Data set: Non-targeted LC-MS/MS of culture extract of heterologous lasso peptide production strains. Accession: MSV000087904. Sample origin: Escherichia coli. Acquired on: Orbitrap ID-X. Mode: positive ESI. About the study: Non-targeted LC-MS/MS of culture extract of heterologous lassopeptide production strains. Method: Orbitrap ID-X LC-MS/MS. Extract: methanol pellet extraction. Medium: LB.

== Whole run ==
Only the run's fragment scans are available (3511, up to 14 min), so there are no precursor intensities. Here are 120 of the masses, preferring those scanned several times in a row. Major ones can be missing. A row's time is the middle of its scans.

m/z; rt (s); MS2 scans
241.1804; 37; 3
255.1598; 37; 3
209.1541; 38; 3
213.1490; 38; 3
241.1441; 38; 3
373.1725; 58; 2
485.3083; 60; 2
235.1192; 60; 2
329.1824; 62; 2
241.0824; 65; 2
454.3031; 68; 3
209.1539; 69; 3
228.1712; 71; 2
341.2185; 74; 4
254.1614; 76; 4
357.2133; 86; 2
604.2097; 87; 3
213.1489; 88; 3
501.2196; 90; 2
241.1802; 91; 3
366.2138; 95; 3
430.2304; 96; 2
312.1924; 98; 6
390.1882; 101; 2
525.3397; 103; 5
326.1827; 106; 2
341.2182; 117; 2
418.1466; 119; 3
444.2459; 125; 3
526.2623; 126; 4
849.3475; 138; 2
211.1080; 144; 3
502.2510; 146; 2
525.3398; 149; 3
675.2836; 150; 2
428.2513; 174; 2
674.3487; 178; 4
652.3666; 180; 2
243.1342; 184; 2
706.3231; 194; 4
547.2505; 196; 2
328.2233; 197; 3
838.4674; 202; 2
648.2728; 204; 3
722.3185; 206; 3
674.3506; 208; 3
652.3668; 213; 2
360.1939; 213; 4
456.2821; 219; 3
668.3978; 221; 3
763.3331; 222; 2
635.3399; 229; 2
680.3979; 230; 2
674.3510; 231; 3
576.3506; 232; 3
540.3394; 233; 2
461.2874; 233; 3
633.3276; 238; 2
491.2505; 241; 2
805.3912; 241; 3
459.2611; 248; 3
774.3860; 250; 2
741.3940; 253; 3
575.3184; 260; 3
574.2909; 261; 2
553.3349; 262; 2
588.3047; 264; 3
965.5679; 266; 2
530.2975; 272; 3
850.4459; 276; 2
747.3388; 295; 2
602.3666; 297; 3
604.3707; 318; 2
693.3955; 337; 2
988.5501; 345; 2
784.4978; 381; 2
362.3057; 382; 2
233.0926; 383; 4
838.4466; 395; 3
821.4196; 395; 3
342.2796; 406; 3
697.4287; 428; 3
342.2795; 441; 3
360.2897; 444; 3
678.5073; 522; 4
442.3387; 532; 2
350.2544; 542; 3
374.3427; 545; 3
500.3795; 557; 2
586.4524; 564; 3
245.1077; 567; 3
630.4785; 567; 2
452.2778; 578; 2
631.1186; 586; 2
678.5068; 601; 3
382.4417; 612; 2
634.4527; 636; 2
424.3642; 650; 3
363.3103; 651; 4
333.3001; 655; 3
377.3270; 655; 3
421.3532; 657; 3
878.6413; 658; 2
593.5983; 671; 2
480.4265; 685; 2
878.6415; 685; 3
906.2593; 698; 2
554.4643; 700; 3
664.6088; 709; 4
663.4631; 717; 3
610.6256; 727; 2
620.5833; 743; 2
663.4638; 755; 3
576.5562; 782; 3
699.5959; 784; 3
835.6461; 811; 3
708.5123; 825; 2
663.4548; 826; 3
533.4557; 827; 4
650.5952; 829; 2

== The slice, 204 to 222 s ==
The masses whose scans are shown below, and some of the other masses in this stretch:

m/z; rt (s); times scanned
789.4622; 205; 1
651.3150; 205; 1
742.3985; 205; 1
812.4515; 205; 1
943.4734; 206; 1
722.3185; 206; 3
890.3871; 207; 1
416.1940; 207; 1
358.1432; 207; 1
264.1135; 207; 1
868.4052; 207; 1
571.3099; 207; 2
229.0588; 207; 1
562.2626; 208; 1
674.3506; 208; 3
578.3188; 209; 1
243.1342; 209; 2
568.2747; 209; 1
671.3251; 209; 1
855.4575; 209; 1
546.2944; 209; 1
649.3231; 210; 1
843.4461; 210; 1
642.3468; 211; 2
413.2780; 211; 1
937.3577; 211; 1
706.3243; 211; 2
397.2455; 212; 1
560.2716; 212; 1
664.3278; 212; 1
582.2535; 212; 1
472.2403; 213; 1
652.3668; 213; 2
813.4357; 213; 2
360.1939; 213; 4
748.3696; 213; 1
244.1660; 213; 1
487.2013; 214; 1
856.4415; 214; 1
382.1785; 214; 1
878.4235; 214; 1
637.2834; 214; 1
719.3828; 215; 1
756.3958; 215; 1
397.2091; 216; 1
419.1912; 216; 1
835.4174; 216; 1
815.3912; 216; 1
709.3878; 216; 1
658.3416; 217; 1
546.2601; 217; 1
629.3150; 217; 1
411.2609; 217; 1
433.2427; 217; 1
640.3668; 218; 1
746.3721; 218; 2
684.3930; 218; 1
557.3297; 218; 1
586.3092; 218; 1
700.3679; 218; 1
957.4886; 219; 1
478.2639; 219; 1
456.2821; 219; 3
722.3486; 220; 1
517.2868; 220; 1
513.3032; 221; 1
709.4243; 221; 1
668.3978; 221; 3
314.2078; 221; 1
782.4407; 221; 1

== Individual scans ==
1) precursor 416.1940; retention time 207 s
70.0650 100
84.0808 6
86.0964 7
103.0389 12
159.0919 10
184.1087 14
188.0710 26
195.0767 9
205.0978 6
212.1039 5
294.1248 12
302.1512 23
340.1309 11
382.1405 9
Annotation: [M+H]+ of C20H25N5O5; a weak lead is NC(=O)CC(N)C(=O)N1CCCC1C(=O)NC(Cc1c[nH]c2ccccc12)C(=O)O or something close to it. Confidence 0.69. Likely class: Carboxylic acids and derivatives.
Peak formulas, by exact mass:
- 70.0650 C4H8N+
- 84.0808 C5H10N+
- 86.0964 C5H12N+
- 103.0389 C4H7O3+
- 159.0919 C10H11N2+
- 184.1087 C8H14N3O2+
- 188.0710 C11H10NO2+
- 195.0767 C9H11N2O3+
- 205.0978 C11H13N2O2+

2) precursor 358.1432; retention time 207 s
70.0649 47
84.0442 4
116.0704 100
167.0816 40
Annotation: Likely formula C15H23N3O5S ([M+H]+, ion C15H24N3O5S+). Confidence 0.92.
Ranked candidates:
- CSCCC(NC(=O)C1CCC(=O)N1)C(=O)N1CCCC1C(=O)O as [M+H]+ (in silico) 0.20
- Glu-Met-Pro, CSCCC(NC(=O)C(N)CCC(=O)O)C(=O)N1CCCC1C(=O)O as [M+H-H2O]+ 0.05
- other 0.75
Peak formulas, by exact mass:
- 70.0649 C4H8N+
- 84.0442 C4H6NO+
- 116.0704 C5H10NO2+
- 167.0816 C8H11N2O2+ (C7H13NO3S lost)

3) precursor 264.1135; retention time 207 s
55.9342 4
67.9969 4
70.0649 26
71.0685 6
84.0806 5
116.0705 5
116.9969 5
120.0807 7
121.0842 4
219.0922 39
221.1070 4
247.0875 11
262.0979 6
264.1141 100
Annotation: Ion formula probably C16H14N3O+. Confidence 0.65.
Peak formulas, by exact mass:
- 70.0649 C4H8N+ (C12H6N2O lost)
- 120.0807 C8H10N+ (C8H4N2O lost)
- 219.0922 C15H11N2+ (CH3NO lost)
- 221.1070 C15H13N2+ (HNCO lost)
- 247.0875 C16H11N2O+ (NH3 lost)
- 264.1141 precursor

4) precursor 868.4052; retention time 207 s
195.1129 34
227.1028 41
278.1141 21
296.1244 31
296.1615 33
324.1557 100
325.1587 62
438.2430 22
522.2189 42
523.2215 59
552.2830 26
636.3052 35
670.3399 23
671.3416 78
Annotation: Ion formula probably C37H58N9O15+. A better scan would help confirm this. Confidence 0.77.
Peak formulas, by exact mass:
- 195.1129 C10H15N2O2+
- 227.1028 C10H15N2O4+
- 523.2215 C15H35N6O14+
- 636.3052 C21H46N7O15+
- 671.3416 C33H47N6O9+ (C4H11N3O6 lost)

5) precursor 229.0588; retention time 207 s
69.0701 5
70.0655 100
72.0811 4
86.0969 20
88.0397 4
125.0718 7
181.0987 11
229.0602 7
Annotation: Ranked ion formulas (unconfirmed): C5H14N2O6P+, score 0.13. By mass alone: 70.0655 C4H8N+.

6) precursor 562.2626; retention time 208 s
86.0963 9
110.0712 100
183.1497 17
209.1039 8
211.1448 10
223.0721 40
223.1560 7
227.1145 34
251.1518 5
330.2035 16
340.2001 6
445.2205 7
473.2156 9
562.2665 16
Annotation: Ion formula probably C25H36N7O8+. Confidence 0.65.
Peak formulas, by exact mass:
- 86.0963 C5H12N+
- 110.0712 C5H8N3+
- 183.1497 C10H19N2O+
- 209.1039 C9H13N4O2+
- 211.1448 C11H19N2O2+
- 223.1560 C11H19N4O+
- 227.1145 C9H15N4O3+
- 562.2665 precursor

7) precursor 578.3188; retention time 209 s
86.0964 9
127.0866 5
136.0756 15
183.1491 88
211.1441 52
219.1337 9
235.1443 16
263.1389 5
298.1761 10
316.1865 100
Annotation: Likely formula C28H43N5O8 ([M+H]+, ion C28H44N5O8+). Confidence 0.99.
Peak formulas, by exact mass:
- 86.0964 C5H12N+
- 127.0866 C6H11N2O+
- 136.0756 C8H10NO+
- 183.1491 C10H19N2O+
- 211.1441 C11H19N2O2+
- 219.1337 C9H19N2O4+
- 235.1443 C13H19N2O2+
- 263.1389 C14H19N2O3+
- 298.1761 C14H24N3O4+
- 316.1865 C14H26N3O5+

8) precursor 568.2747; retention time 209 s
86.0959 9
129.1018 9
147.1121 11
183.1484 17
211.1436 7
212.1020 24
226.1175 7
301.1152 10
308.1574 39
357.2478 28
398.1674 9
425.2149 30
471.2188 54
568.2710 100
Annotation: By mass alone: 147.1121 C6H15N2O2+, 86.0959 C5H12N+.

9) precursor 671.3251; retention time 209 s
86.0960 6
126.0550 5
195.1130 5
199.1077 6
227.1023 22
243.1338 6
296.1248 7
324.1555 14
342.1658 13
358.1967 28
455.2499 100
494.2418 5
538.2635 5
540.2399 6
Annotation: Likely formula C29H46N6O12 ([M+H]+, ion C29H47N6O12+). Confidence 0.97. Likely class: Polypeptides.
Peak formulas, by exact mass:
- 86.0960 C5H12N+
- 126.0550 C6H8NO2+
- 195.1130 C10H15N2O2+
- 199.1077 C9H15N2O3+
- 227.1023 C10H15N2O4+
- 243.1338 C11H19N2O4+
- 296.1248 C13H18N3O5+
- 324.1555 C15H22N3O5+
- 342.1658 C15H24N3O6+
- 358.1967 C16H28N3O6+

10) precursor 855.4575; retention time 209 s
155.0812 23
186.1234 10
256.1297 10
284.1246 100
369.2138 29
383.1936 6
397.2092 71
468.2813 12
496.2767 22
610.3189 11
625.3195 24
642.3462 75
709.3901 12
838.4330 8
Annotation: Likely formula C37H62N10O13 ([M+H]+, ion C37H63N10O13+). Confidence 0.79.
Peak formulas, by exact mass:
- 155.0812 C7H11N2O2+
- 186.1234 C8H16N3O2+
- 838.4330 C37H60N9O13+ (NH3 lost)

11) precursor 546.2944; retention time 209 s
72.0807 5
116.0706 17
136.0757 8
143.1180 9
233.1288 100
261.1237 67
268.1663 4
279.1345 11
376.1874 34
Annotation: [M+H]+ of C27H39N5O7; a weak lead is CC(N)C(=O)NC(C(=O)N1CCCC1C(=O)NC(Cc1ccc(O)cc1)C(=O)N1CCCC1C(=O)O)C(C)C or something close to it. Confidence 0.62.
Peak formulas, by exact mass:
- 72.0807 C4H10N+
- 116.0706 C5H10NO2+
- 136.0757 C8H10NO+
- 143.1180 C7H15N2O+
- 233.1288 C13H17N2O2+
- 261.1237 C14H17N2O3+
- 268.1663 C13H22N3O3+
- 279.1345 C14H19N2O4+
- 376.1874 C19H26N3O5+ (C8H14N2O2 lost)

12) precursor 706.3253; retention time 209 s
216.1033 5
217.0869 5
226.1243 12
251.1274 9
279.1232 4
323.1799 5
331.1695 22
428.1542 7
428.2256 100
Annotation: Likely formula C32H47N7O9S ([M+H]+, ion C32H48N7O9S+). Confidence 0.85. Likely class: Polypeptides. A better scan would help confirm this.
Ranked candidates for C32H47N7O9S [M+H]+:
- CSCCC(N)C(=O)NC(Cc1ccccc1)C(=O)N1CCCC1C(=O)N1CCCC1C(=O)NC(CCC(N)=O)C(=O)NC(CO)C(=O)O (in silico) 0.15
- other 0.85
Peak formulas, by exact mass:
- 217.0869 C6H13N6OS+
- 226.1243 C10H18N4S+•

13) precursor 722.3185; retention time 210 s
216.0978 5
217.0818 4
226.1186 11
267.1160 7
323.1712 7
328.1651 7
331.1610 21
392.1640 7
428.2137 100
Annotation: Ion formula probably C32H48N7O10S+. Confidence 0.67.
Ranked candidates for C32H47N7O10S [M+H]+:
- CS(=O)CCC(N)C(=O)NC(Cc1ccccc1)C(=O)N1CCCC1C(=O)N1CCCC1C(=O)NC(CCC(N)=O)C(=O)NC(CO)C(=O)O (in silico) 0.10
- other 0.90
Peak formulas, by exact mass:
- 216.0978 C8H14N3O4+
- 217.0818 C8H13N2O5+
- 226.1186 C10H16N3O3+
- 428.2137 C18H30N5O7+

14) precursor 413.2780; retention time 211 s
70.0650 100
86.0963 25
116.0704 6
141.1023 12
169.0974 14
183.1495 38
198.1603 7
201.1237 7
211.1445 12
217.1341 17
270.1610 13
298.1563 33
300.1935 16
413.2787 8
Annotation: Likely formula C20H36N4O5 ([M+H]+, ion C20H37N4O5+). Confidence 0.90.
Peak formulas, by exact mass:
- 70.0650 C4H8N+
- 86.0963 C5H12N+
- 116.0704 C5H10NO2+
- 141.1023 C7H13N2O+
- 169.0974 C8H13N2O2+
- 183.1495 C10H19N2O+
- 198.1603 C10H20N3O+
- 201.1237 C9H17N2O3+
- 211.1445 C11H19N2O2+
- 217.1341 C13H17N2O+
- 270.1610 C18H22O2+•
- 413.2787 precursor

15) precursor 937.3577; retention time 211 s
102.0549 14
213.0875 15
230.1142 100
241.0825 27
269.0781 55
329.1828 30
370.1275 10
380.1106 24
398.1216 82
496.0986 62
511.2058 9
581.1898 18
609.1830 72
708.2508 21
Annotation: By mass alone: 102.0549 C4H8NO2+.

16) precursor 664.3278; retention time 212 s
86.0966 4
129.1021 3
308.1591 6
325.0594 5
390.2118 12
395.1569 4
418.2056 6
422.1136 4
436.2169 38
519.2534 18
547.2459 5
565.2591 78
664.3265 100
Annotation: Likely formula C28H47N7O10 ([M+Na]+, ion C28H47N7NaO10+). Confidence 0.91.
Peak formulas, by exact mass:
- 86.0966 C5H12N+
- 129.1021 C6H13N2O+
- 519.2534 C22H36N6NaO7+ (C6H11NO3 lost)
- 664.3265 precursor

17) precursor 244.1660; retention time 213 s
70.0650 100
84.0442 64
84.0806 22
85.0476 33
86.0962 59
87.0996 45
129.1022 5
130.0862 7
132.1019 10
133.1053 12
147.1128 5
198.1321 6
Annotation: Likely formula C11H21N3O3 ([M+H]+, ion C11H22N3O3+). Confidence 0.98.
Ranked candidates for C11H21N3O3 [M+H]+:
- prolyllysine, NCCCCC(NC(=O)C1CCCN1)C(=O)O 0.45
- other 0.55
Peak formulas, by exact mass:
- 70.0650 C4H8N+ (C7H14N2O3 lost)
- 84.0442 C4H6NO+ (C7H16N2O2 lost)
- 84.0806 C5H10N+ (C6H12N2O3 lost)
- 86.0962 C5H12N+ (C6H10N2O3 lost)
- 129.1022 C6H13N2O+ (C5H9NO2 lost)
- 130.0862 C6H12NO2+ (C5H10N2O lost)
- 132.1019 C6H14NO2+ (C5H8N2O lost)
- 147.1128 C6H15N2O2+ (C5H7NO lost)

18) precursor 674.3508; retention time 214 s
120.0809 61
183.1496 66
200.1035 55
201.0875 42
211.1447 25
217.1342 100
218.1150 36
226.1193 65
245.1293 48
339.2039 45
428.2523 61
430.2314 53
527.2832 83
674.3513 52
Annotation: Likely CC(C)C(NC(=O)C(CO)NC(=O)C(CCC(N)=O)NC(=O)C1CCCN1C(=O)C1CCCN1C(=O)C(N)Cc1ccccc1)C(=O)O or a close isomer (C32H47N7O9, [M+H]+). Confidence 0.73. Likely class: Polypeptides.
Peak formulas, by exact mass:
- 120.0809 C8H10N+
- 183.1496 C10H19N2O+
- 200.1035 C8H14N3O3+
- 211.1447 C11H19N2O2+
- 217.1342 C13H17N2O+
- 218.1150 C9H12N7+
- 226.1193 C10H16N3O3+
- 245.1293 C14H17N2O2+
- 527.2832 C23H39N6O8+ (C9H9NO lost)
- 674.3513 precursor

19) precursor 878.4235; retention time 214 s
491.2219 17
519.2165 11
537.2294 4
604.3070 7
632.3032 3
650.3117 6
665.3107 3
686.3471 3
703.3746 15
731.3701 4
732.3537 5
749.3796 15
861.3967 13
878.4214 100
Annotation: Likely formula C37H61N9O14 ([M+Na]+, ion C37H61N9NaO14+). Another ion of the same compound would help confirm this. Confidence 0.79.
Peak formulas, by exact mass:
- 749.3796 C32H54N8NaO11+ (C5H7NO3 lost)
- 861.3967 C37H58N8NaO14+ (NH3 lost)
- 878.4214 precursor

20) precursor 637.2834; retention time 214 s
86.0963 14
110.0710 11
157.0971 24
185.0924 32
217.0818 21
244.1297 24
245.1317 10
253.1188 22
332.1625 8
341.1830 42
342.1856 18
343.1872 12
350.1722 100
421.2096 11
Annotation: Likely formula C28H40N6O11 ([M+H]+, ion C28H41N6O11+). Confidence 0.91.
Peak formulas, by exact mass:
- 86.0963 C5H12N+
- 110.0710 C5H8N3+
- 157.0971 C7H13N2O2+
- 185.0924 C8H13N2O3+
- 217.0818 C8H13N2O5+
- 244.1297 C10H18N3O4+

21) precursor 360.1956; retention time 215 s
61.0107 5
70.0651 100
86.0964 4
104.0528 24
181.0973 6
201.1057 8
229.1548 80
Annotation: Likely formula C16H29N3O4S ([M+H]+, ion C16H30N3O4S+). Confidence 0.90. Likely class: Carboxylic acids and derivatives.
Ranked candidates for C16H29N3O4S [M+H]+:
- Met-Pro-Leu, CSCCC(N)C(=O)N1CCCC1C(=O)NC(CC(C)C)C(=O)O 0.20
- Met-Pro-Ile, CCC(C)C(NC(=O)C1CCCN1C(=O)C(N)CCSC)C(=O)O 0.17
- other 0.63
Peak formulas, by exact mass:
- 61.0107 C2H5S+
- 70.0651 C4H8N+
- 86.0964 C5H12N+
- 104.0528 C4H10NS+
- 181.0973 C9H13N2O2+ (C7H17NO2S lost)
- 201.1057 C9H17N2OS+ (C7H13NO3 lost)
- 229.1548 C11H21N2O3+ (C5H9NOS lost)

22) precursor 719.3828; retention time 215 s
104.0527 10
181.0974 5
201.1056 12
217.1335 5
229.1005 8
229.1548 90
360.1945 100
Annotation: Appears at about the same time as scan 21, and together they fit one molecule, C16H29N3O4S, as [M+H]+ there and [2M+H]+ here. So this ion is probably C32H59N6O8S2+.
Peak formulas, by exact mass:
- 104.0527 C4H10NS+
- 181.0974 C9H13N2O2+
- 201.1056 C9H17N2OS+
- 217.1335 C13H17N2O+
- 229.1548 C11H21N2O3+

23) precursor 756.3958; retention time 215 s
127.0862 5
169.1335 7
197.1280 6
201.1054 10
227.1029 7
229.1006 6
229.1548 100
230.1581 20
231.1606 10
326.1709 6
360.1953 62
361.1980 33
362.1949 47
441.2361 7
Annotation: Ion formula probably C37H54N7O10+. A better scan would help confirm this. Confidence 0.86.
Peak formulas, by exact mass:
- 127.0862 C6H11N2O+
- 169.1335 C9H17N2O+
- 197.1280 C10H17N2O2+
- 229.1006 C18H13+
- 229.1548 C11H21N2O3+
- 360.1953 C24H26NO2+

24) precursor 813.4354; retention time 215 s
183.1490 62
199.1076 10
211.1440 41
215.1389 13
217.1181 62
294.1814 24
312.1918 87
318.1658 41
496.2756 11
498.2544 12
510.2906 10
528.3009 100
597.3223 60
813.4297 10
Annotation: Likely formula C36H60N8O13 ([M+H]+, ion C36H61N8O13+). Confidence 0.95.
Peak formulas, by exact mass:
- 183.1490 C10H19N2O+
- 199.1076 C9H15N2O3+
- 211.1440 C11H19N2O2+
- 215.1389 C10H19N2O3+
- 217.1181 C9H17N2O4+
- 294.1814 C15H24N3O3+
- 813.4297 precursor

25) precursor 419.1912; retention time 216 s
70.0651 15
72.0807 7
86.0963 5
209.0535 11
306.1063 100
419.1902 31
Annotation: Likely formula C18H28N4O6 ([M+Na]+, ion C18H28N4NaO6+). Confidence 0.98. Likely class: Polypeptides.
Ranked candidates for C18H28N4O6 [M+Na]+:
- CCC(C)C(NC(=O)C1CCCN1C(=O)CNC(=O)C1CCC(=O)N1)C(=O)O (in silico) 0.10
- CC(C)CC(NC(=O)C1CCCN1C(=O)CNC(=O)C1CCC(=O)N1)C(=O)O (in silico) 0.04
- other 0.86
Peak formulas, by exact mass:
- 70.0651 C4H8N+
- 72.0807 C4H10N+
- 86.0963 C5H12N+
- 209.0535 C7H10N2NaO4+
- 306.1063 C12H17N3NaO5+ (C6H11NO lost)
- 419.1902 precursor

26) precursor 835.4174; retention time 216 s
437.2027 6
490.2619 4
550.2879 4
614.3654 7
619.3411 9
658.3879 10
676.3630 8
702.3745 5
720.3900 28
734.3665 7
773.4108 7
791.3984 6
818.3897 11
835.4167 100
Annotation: Comes out with scan 24, and together they fit one molecule, C36H60N8O13, as [M+H]+ there and [M+Na]+ here. That would make the ion C36H60N8NaO13+.
Peak formulas, by exact mass:
- 702.3745 C29H55N6NaO12+•
- 734.3665 C32H53N7NaO11+ (C4H7NO2 lost)
- 818.3897 C36H57N7NaO13+ (NH3 lost)
- 835.4167 precursor

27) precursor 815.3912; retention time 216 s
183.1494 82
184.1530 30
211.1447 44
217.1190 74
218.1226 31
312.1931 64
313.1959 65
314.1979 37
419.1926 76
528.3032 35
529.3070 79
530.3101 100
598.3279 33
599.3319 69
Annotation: Comes out with scan 25, and the two masses fit one molecule, C18H28N4O6, as [M+Na]+ there and [2M+Na]+ here. So this ion is probably C36H56N8NaO12+.
Peak formulas, by exact mass:
- 183.1494 C10H19N2O+
- 314.1979 C17H24N5O+

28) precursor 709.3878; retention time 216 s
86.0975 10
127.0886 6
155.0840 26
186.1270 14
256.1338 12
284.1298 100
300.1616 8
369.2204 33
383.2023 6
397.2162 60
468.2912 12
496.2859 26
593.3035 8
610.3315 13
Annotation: Likely formula C32H52N8O10 ([M+H]+, ion C32H53N8O10+). Confidence 0.86. Likely class: Carboxylic acids and derivatives. A better scan would help confirm this.
Peak formulas, by exact mass:
- 186.1270 C13H16N+
- 256.1338 C16H18NO2+
- 284.1298 C20H16N2+•
- 300.1616 C7H22N7O6+
- 593.3035 C26H41N8O8+ (C6H12O2 lost)

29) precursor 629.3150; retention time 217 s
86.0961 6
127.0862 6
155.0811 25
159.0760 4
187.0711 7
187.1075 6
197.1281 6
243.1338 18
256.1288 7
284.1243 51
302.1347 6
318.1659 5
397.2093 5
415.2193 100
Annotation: Likely formula C27H44N6O11 ([M+H]+, ion C27H45N6O11+). Confidence 0.93.
Peak formulas, by exact mass:
- 86.0961 C5H12N+
- 127.0862 C6H11N2O+
- 155.0811 C7H11N2O2+
- 159.0760 C6H11N2O3+
- 187.0711 C7H11N2O4+
- 187.1075 C8H15N2O3+
- 197.1281 C10H17N2O2+
- 243.1338 C11H19N2O4+
- 256.1288 C11H18N3O4+
- 284.1243 C12H18N3O5+
- 302.1347 C12H20N3O6+
- 318.1659 C13H24N3O6+
- 415.2193 C18H31N4O7+

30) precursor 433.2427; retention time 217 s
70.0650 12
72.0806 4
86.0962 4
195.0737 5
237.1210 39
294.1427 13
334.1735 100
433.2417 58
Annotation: Likely formula C20H34N4O5 ([M+Na]+, ion C20H34N4NaO5+). Confidence 0.90.
Peak formulas, by exact mass:
- 70.0650 C4H8N+
- 72.0806 C4H10N+
- 86.0962 C5H12N+
- 195.0737 C7H12N2NaO3+
- 237.1210 C10H18N2NaO3+ (C10H16N2O2 lost)
- 294.1427 C12H21N3NaO4+ (C8H13NO lost)
- 334.1735 C15H25N3NaO4+ (C5H9NO lost)
- 433.2417 precursor

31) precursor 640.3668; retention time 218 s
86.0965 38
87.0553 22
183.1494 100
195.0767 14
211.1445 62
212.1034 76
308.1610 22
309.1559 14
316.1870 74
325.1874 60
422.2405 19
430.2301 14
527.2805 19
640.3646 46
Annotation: Likely formula C29H49N7O9 ([M+H]+, ion C29H50N7O9+). Confidence 0.97. Likely class: Polypeptides.
Peak formulas, by exact mass:
- 86.0965 C5H12N+
- 87.0553 C3H7N2O+
- 183.1494 C10H19N2O+
- 195.0767 C9H11N2O3+
- 211.1445 C11H19N2O2+
- 212.1034 C9H14N3O3+
- 309.1559 C14H21N4O4+
- 325.1874 C15H25N4O4+
- 422.2405 C20H32N5O5+
- 430.2301 C18H32N5O7+
- 527.2805 C23H39N6O8+ (C6H11NO lost)
- 640.3646 precursor

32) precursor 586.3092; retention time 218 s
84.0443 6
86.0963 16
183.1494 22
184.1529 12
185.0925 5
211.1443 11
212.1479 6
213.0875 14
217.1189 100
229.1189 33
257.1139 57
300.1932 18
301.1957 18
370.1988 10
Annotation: Likely formula C26H43N5O10 ([M+H]+, ion C26H44N5O10+). A better scan would help confirm this. Confidence 0.86.
Peak formulas, by exact mass:
- 84.0443 C4H6NO+
- 86.0963 C5H12N+
- 183.1494 C10H19N2O+
- 185.0925 C8H13N2O3+
- 211.1443 C11H19N2O2+
- 213.0875 C9H13N2O4+
- 217.1189 C9H17N2O4+
- 229.1189 C10H17N2O4+
- 257.1139 C11H17N2O5+
- 301.1957 C23H25+

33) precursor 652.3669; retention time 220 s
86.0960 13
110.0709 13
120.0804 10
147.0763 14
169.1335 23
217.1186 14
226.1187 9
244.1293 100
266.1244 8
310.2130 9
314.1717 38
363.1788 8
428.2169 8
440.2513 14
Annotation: Likely formula C30H49N7O9 ([M+H]+, ion C30H50N7O9+). Confidence 0.86.
Peak formulas, by exact mass:
- 86.0960 C5H12N+
- 110.0709 C5H8N3+
- 120.0804 C8H10N+
- 147.0763 C5H11N2O3+
- 169.1335 C9H17N2O+
- 226.1187 C10H16N3O3+
- 310.2130 C16H28N3O3+
- 428.2169 C23H30N3O5+

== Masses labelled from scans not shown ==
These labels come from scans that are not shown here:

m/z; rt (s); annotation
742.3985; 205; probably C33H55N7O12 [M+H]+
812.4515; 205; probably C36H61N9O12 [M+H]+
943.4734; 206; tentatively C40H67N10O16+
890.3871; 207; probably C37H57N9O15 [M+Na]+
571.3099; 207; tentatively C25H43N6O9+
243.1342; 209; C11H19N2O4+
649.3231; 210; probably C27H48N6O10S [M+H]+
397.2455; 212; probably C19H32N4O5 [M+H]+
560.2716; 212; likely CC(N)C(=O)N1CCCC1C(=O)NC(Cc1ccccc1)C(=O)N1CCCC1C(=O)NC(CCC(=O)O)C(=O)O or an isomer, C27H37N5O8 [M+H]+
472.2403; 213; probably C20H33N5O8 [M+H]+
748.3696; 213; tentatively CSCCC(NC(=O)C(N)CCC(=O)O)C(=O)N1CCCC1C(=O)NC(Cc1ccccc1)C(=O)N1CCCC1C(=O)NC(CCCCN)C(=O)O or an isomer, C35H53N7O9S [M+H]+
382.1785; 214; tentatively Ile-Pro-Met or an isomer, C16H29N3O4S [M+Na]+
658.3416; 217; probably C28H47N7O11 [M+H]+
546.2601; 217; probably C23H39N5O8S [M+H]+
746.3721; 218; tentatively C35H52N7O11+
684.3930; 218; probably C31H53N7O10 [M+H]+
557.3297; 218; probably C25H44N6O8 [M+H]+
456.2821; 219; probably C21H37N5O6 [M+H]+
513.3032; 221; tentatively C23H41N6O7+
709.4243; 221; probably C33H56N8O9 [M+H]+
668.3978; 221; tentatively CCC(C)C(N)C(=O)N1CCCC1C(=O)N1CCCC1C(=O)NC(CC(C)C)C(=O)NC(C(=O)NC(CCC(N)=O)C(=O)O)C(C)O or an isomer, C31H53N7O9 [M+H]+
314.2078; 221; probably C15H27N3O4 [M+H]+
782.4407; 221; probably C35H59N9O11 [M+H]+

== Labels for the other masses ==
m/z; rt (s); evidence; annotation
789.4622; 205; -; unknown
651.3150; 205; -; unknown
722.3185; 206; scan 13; tentatively C32H48N7O10S+
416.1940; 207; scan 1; tentatively NC(=O)CC(N)C(=O)N1CCCC1C(=O)NC(Cc1c[nH]c2ccccc12)C(=O)O or an isomer, C20H25N5O5 [M+H]+
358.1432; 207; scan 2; probably C15H23N3O5S [M+H]+
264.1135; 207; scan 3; tentatively C16H14N3O+
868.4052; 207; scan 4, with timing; probably [M+H]+ of the molecule that gives 890.3871 (C37H57N9O15)
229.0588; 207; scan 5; unknown
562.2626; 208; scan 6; tentatively C25H36N7O8+
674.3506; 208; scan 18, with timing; likely CC(C)C(NC(=O)C(CO)NC(=O)C(CCC(N)=O)NC(=O)C1CCCN1C(=O)C1CCCN1C(=O)C(N)Cc1ccccc1)C(=O)O or an isomer, C32H47N7O9 [M+H]+, though it may just be [M+Na]+ of the molecule that gives 652.3668 (C30H49N7O9)
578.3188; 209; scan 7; probably C28H43N5O8 [M+H]+
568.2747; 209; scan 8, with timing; probably [M+Na]+ of the molecule that gives 546.2944 (C27H39N5O7)
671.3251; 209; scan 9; probably C29H46N6O12 [M+H]+
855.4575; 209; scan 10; probably C37H62N10O13 [M+H]+
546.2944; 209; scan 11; tentatively CC(N)C(=O)NC(C(=O)N1CCCC1C(=O)NC(Cc1ccc(O)cc1)C(=O)N1CCCC1C(=O)O)C(C)C or an isomer, C27H39N5O7 [M+H]+
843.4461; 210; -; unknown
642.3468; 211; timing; probably [M+H]+ of the molecule that gives 664.3278 (C28H47N7O10)
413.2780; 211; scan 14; probably C20H36N4O5 [M+H]+
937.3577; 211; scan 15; unknown
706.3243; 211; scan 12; probably C32H47N7O9S [M+H]+
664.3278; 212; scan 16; probably C28H47N7O10 [M+Na]+
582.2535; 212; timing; probably [M+Na]+ of the molecule that gives 560.2716 (C27H37N5O8)
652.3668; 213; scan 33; probably C30H49N7O9 [M+H]+
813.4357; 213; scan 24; probably C36H60N8O13 [M+H]+
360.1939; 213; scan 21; probably C16H29N3O4S [M+H]+
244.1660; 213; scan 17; probably C11H21N3O3 [M+H]+
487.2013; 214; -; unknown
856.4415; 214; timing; probably [M+H]+ of the molecule that gives 878.4235 (C37H61N9O14)
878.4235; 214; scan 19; probably C37H61N9O14 [M+Na]+
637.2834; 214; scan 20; probably C28H40N6O11 [M+H]+
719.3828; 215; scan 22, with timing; probably [2M+H]+ of the molecule that gives 360.1939 (C16H29N3O4S)
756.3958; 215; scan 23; tentatively C37H54N7O10+
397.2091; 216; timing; probably [M+H]+ of the molecule that gives 419.1912 (C18H28N4O6)
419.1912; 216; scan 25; probably C18H28N4O6 [M+Na]+
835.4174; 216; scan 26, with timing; probably [M+Na]+ of the molecule that gives 813.4357 (C36H60N8O13)
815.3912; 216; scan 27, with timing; probably [2M+Na]+ of the molecule that gives 419.1912 (C18H28N4O6)
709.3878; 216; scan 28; probably C32H52N8O10 [M+H]+
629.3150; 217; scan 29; probably C27H44N6O11 [M+H]+
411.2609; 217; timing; probably [M+H]+ of the molecule that gives 433.2427 (C20H34N4O5)
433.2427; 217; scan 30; probably C20H34N4O5 [M+Na]+
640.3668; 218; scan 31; probably C29H49N7O9 [M+H]+
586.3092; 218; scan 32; probably C26H43N5O10 [M+H]+
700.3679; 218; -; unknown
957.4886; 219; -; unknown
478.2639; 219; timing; probably [M+Na]+ of the molecule that gives 456.2821 (C21H37N5O6)
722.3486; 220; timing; probably [M+K]+ of the molecule that gives 684.3930 (C31H53N7O10)
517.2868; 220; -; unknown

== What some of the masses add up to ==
- At 207 s, 2 masses probably come from one molecule, C37H57N9O15: 890.3871 [M+Na]+ and 868.4052 [M+H]+.
- At 209 s, 2 masses probably come from one molecule, tentatively CC(N)C(=O)NC(C(=O)N1CCCC1C(=O)NC(Cc1ccc(O)cc1)C(=O)N1CCCC1C(=O)O)C(C)C or an isomer (C27H39N5O7): 546.2944 [M+H]+ and 568.2747 [M+Na]+.
- At 212 s, 2 masses probably come from one molecule, likely CC(N)C(=O)N1CCCC1C(=O)NC(Cc1ccccc1)C(=O)N1CCCC1C(=O)NC(CCC(=O)O)C(=O)O or an isomer (C27H37N5O8): 560.2716 [M+H]+ and 582.2535 [M+Na]+.
- At 212 s, 2 masses probably come from one molecule, C28H47N7O10: 664.3278 [M+Na]+ and 642.3468 [M+H]+.
- At 213 s, 2 masses probably come from one molecule, C36H60N8O13: 813.4357 [M+H]+ and 835.4174 [M+Na]+.
- At 213 s, 2 masses probably come from one molecule, C16H29N3O4S: 360.1939 [M+H]+ and 719.3828 [2M+H]+.
- At 214 s, 2 masses probably come from one molecule, C37H61N9O14: 878.4235 [M+Na]+ and 856.4415 [M+H]+.
- At 216 s, 3 masses probably come from one molecule, C18H28N4O6: 419.1912 [M+Na]+, 397.2091 [M+H]+ and 815.3912 [2M+Na]+.
- At 217 s, 2 masses probably come from one molecule, C20H34N4O5: 433.2427 [M+Na]+ and 411.2609 [M+H]+.
- At 218 s, 2 masses probably come from one molecule, C31H53N7O10: 684.3930 [M+H]+ and 722.3486 [M+K]+.
- At 219 s, 2 masses probably come from one molecule, C21H37N5O6: 456.2821 [M+H]+ and 478.2639 [M+Na]+.